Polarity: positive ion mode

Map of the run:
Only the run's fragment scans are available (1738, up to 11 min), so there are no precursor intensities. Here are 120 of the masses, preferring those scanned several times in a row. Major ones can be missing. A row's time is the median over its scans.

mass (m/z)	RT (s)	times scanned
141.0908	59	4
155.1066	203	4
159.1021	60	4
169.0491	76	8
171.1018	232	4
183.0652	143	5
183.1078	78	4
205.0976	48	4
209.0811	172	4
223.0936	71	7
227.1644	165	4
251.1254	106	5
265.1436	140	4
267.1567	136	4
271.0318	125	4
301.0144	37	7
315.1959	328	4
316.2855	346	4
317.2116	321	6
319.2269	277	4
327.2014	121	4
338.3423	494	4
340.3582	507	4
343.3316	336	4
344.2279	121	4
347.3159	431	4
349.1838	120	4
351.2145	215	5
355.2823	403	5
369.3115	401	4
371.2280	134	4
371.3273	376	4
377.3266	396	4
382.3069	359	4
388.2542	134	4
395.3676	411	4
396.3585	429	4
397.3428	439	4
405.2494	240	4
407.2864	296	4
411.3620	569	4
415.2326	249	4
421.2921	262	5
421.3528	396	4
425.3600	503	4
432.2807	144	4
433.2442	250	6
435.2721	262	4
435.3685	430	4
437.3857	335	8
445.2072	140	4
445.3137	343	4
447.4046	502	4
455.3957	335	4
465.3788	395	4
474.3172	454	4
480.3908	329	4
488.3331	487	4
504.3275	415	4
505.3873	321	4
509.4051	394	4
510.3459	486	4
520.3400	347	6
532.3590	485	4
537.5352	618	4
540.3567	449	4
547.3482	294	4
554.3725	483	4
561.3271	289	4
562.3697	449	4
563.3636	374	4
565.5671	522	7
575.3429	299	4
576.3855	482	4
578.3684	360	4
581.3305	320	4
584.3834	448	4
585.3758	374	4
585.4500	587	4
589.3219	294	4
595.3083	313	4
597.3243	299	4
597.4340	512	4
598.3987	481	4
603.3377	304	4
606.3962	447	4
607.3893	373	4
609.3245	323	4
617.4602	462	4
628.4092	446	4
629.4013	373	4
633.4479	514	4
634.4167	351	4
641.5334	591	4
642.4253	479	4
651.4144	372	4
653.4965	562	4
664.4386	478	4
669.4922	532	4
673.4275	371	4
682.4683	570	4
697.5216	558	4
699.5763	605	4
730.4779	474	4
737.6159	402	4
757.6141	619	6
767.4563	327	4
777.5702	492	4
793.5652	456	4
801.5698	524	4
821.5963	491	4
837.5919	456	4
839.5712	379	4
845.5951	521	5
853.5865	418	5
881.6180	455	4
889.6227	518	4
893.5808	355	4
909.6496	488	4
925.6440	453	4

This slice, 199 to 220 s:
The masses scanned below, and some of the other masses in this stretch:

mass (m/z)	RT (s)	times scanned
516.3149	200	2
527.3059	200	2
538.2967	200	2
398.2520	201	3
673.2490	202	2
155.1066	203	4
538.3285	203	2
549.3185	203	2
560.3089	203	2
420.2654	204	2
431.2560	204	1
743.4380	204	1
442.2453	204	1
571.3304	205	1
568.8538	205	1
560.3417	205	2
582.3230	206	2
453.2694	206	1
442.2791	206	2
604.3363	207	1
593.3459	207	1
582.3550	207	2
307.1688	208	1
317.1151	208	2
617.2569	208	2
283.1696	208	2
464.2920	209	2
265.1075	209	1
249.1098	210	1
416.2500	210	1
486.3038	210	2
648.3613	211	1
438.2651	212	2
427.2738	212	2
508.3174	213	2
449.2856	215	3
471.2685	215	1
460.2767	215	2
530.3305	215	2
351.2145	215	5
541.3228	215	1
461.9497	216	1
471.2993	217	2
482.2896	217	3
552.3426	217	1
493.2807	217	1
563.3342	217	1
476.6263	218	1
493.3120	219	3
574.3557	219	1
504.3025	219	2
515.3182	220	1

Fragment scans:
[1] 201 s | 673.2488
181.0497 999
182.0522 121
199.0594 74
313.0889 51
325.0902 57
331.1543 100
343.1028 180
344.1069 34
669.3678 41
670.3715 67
C34H41O14+; most likely C34H40O14 as [M+H]+. No structure assigned. Class: Tannins.
Peaks:
- 181.0497 C9H9O4+
- 199.0594 C9H11O5+
- 325.0902 C15H17O8+
- 331.1543 C19H23O5+
- 343.1028 C15H19O9+

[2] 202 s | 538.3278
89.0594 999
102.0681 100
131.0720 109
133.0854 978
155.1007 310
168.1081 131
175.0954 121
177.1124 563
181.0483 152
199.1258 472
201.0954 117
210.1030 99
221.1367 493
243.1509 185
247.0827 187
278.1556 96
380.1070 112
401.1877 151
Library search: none. No formula scored well. Fragments with one fitting formula: 89.0594 C4H9O2+.

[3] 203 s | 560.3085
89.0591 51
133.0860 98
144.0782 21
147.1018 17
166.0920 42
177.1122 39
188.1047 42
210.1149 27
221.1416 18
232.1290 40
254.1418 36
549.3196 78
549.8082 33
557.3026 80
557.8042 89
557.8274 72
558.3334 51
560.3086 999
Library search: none. No formula scored well. Fragments with one fitting formula: 147.1018 C7H15O3+, 133.0860 C6H13O3+, 89.0591 C4H9O2+.

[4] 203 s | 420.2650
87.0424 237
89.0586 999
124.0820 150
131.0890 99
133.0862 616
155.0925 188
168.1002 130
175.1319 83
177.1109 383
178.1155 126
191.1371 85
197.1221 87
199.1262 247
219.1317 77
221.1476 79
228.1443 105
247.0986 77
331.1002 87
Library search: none. No formula scored well. Fragments with one fitting formula: 155.0925 C6H11N4O+, 133.0862 C6H13O3+.

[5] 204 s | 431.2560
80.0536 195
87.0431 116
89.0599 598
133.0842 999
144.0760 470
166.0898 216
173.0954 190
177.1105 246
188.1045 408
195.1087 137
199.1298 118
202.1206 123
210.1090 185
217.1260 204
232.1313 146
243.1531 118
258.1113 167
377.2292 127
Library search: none. No formula scored well. Fragments with one fitting formula: 144.0760 C5H10N3O2+, 89.0599 C4H9O2+.

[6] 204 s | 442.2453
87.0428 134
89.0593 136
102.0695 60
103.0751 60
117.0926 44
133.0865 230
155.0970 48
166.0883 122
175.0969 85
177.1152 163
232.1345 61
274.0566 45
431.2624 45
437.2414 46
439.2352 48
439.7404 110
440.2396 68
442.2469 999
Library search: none. No formula scored well. Fragments with one fitting formula: 103.0751 C5H11O2+, 89.0593 C4H9O2+.

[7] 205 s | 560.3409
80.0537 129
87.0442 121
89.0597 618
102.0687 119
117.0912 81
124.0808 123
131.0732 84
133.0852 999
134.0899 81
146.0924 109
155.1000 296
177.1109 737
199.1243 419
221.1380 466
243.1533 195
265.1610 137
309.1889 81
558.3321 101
Tentative composition C28H50NO10+. A better scan would help confirm this.
Peaks:
- 87.0442 C4H7O2+
- 89.0597 C4H9O2+
- 117.0912 C6H13O2+
- 133.0852 C6H13O3+
- 221.1380 C10H21O5+
- 309.1889 C14H29O7+

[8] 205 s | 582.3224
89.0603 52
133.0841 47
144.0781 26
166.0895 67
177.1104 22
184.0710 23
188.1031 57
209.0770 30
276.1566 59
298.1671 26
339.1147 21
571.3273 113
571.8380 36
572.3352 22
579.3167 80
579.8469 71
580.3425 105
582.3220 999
Tentative composition C28H49NNaO10+. This ion alone may not settle the call.

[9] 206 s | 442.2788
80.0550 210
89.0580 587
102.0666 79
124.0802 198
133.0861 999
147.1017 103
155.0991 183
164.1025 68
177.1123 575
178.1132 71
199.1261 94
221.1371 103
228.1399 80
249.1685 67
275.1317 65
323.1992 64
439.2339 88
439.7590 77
Tentative composition C23H40NO7+. A better scan would help confirm this.
Peaks:
- 133.0861 C6H13O3+
- 147.1017 C7H15O3+
- 221.1371 C10H21O5+
- 249.1685 C12H25O5+
- 323.1992 C22H27O2+

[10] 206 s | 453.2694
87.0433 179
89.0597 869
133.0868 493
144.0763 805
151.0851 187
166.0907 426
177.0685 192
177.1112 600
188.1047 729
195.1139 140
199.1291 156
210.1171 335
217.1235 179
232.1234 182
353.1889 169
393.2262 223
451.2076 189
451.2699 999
Tentative composition C21H41O10+. A better scan would help confirm this.

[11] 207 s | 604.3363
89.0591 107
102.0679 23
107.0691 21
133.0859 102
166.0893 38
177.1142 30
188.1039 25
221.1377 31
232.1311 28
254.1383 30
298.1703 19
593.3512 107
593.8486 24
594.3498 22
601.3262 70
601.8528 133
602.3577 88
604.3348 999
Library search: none. No formula scored well. Fragments with one fitting formula: 133.0859 C6H13O3+, 89.0591 C4H9O2+.

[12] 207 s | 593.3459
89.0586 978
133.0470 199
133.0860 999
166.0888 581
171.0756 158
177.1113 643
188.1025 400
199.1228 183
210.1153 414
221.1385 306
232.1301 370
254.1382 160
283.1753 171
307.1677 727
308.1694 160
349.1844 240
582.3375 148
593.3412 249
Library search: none. No formula scored well. Fragments with one fitting formula: 171.0756 C7H11N2O3+, 133.0860 C6H13O3+.

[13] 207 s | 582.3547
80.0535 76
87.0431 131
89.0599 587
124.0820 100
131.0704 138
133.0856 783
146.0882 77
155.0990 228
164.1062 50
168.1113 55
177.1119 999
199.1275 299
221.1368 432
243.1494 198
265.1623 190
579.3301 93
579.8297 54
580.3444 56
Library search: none. No formula scored well. Fragments with one fitting formula: 133.0856 C6H13O3+, 131.0704 C6H11O3+, 89.0599 C4H9O2+.

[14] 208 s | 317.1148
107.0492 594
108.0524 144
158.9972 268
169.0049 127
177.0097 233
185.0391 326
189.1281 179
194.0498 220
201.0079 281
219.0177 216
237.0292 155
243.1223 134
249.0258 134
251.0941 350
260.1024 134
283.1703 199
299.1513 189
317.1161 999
Tentative composition C19H18NaO3+. This ion alone may not settle the call. Some main peaks are unassigned, so the spectrum may be mixed.

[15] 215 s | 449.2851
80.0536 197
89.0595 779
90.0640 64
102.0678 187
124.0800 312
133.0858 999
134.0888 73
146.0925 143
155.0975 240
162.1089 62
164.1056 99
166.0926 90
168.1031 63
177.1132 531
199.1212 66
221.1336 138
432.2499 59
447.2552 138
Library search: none. No formula scored well. Fragments with one fitting formula: 133.0858 C6H13O3+, 89.0595 C4H9O2+.

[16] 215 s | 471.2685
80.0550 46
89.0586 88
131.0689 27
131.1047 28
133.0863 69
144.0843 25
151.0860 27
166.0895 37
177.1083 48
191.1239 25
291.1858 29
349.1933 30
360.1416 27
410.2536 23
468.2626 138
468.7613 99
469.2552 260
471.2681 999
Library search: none. No formula scored well. Fragments with one fitting formula: 133.0863 C6H13O3+.

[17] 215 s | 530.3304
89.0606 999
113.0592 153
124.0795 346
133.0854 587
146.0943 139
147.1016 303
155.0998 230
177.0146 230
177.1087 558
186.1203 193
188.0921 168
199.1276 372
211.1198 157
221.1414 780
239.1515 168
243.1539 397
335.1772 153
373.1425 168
Tentative composition C27H48NO9+. A better scan would help confirm this.

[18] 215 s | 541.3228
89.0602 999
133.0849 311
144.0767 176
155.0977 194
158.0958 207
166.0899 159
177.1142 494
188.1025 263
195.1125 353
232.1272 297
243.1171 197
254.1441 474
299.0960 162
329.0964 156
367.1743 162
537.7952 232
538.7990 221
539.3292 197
Tentative composition C25H49O12+. A better scan would help confirm this. Some main peaks are unassigned, so the spectrum may be mixed.

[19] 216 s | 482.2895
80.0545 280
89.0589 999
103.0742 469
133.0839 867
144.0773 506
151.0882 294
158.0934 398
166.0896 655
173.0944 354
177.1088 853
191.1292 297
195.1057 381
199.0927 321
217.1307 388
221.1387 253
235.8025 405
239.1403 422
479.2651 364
Tentative composition C29H40NO5+.

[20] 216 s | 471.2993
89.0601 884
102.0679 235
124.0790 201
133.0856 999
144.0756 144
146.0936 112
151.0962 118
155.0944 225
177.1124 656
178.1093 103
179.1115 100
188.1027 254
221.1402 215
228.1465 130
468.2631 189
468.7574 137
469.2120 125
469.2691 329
Tentative composition C21H44NO10+. What was isolated is the M+1 isotope of that ion.

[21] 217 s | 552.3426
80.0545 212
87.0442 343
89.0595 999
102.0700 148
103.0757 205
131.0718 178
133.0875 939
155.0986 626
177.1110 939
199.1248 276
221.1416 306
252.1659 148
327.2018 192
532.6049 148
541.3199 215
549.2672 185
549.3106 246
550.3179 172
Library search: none. No formula scored well. Fragments with one fitting formula: 103.0757 C5H11O2+, 89.0595 C4H9O2+, 87.0442 C4H7O2+.

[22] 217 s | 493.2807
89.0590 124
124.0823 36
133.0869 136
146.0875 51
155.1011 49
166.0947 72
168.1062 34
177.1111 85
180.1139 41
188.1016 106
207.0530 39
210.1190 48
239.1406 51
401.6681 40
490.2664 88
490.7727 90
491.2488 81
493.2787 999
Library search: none. No formula scored well. Fragments with one fitting formula: 89.0590 C4H9O2+.

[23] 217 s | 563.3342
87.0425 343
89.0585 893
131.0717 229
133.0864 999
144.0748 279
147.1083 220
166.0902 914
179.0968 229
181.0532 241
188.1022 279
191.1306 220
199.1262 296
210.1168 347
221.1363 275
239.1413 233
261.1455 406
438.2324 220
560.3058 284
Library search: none. No formula scored well. Fragments with one fitting formula: 133.0864 C6H13O3+.

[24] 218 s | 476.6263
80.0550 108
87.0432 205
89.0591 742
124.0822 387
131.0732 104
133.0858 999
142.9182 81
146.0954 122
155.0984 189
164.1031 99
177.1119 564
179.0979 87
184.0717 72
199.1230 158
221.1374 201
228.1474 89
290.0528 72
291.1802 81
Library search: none. No formula scored well. Fragments with one fitting formula: 133.0858 C6H13O3+, 89.0591 C4H9O2+, 87.0432 C4H7O2+.

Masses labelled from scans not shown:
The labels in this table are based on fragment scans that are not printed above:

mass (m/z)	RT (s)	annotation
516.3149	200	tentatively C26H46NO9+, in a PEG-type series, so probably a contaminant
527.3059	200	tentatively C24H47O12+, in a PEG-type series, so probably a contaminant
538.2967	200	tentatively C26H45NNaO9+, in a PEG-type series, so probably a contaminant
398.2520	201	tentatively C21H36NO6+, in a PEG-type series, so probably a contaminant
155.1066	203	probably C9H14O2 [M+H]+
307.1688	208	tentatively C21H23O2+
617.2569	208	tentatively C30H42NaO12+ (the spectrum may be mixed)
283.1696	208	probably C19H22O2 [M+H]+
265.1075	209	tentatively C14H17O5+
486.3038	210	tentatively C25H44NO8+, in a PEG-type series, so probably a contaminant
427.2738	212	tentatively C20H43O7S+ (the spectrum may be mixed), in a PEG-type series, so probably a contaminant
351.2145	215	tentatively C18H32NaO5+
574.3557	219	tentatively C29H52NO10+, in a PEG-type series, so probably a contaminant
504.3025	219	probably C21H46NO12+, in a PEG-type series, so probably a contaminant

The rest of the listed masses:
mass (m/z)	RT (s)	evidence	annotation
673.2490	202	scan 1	probably C34H40O14 [M+H]+
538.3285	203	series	likely an ethoxylated polymer, one of a series with steps of C2H4O
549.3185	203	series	likely an ethoxylated polymer, one of a series with steps of C2H4O
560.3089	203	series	likely an ethoxylated polymer, one of a series with steps of C2H4O
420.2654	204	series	likely an ethoxylated polymer, one of a series with steps of C2H4O
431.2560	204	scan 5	unlabelled
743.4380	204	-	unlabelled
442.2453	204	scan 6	unlabelled
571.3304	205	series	likely an ethoxylated polymer, one of a series with steps of C2H4O
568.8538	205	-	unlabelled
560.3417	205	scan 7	tentatively C28H50NO10+, in a PEG-type series, so probably a contaminant
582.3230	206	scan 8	tentatively C28H49NNaO10+, in a PEG-type series, so probably a contaminant
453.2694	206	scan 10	tentatively C21H41O10+
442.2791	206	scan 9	tentatively C23H40NO7+, in a PEG-type series, so probably a contaminant
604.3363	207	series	likely an ethoxylated polymer, one of a series with steps of C2H4O
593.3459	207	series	likely an ethoxylated polymer, one of a series with steps of C2H4O
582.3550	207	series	likely an ethoxylated polymer, one of a series with steps of C2H4O
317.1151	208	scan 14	tentatively C19H18NaO3+ (the spectrum may be mixed)
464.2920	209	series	likely an ethoxylated polymer, one of a series with steps of C2H4O
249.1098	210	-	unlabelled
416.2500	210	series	likely an ethoxylated polymer, one of a series with steps of C2H4O
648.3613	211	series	likely an ethoxylated polymer, one of a series with steps of C2H4O
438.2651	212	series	likely an ethoxylated polymer, one of a series with steps of C2H4O
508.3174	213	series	likely an ethoxylated polymer, one of a series with steps of C2H4O
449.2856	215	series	likely an ethoxylated polymer, one of a series with steps of C2H4O
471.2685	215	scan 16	unlabelled
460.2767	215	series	likely an ethoxylated polymer, one of a series with steps of C2H4O
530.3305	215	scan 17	tentatively C27H48NO9+, in a PEG-type series, so probably a contaminant
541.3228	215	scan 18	tentatively C25H49O12+ (the spectrum may be mixed)
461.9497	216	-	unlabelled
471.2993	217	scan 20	perhaps an isotope peak of C21H44NO10+, in a PEG-type series, so probably a contaminant
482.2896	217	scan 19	tentatively C29H40NO5+, in a PEG-type series, so probably a contaminant
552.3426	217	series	likely an ethoxylated polymer, one of a series with steps of C2H4O
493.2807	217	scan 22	unlabelled
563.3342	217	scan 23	unlabelled
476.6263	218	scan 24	unlabelled
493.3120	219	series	likely an ethoxylated polymer, one of a series with steps of C2H4O
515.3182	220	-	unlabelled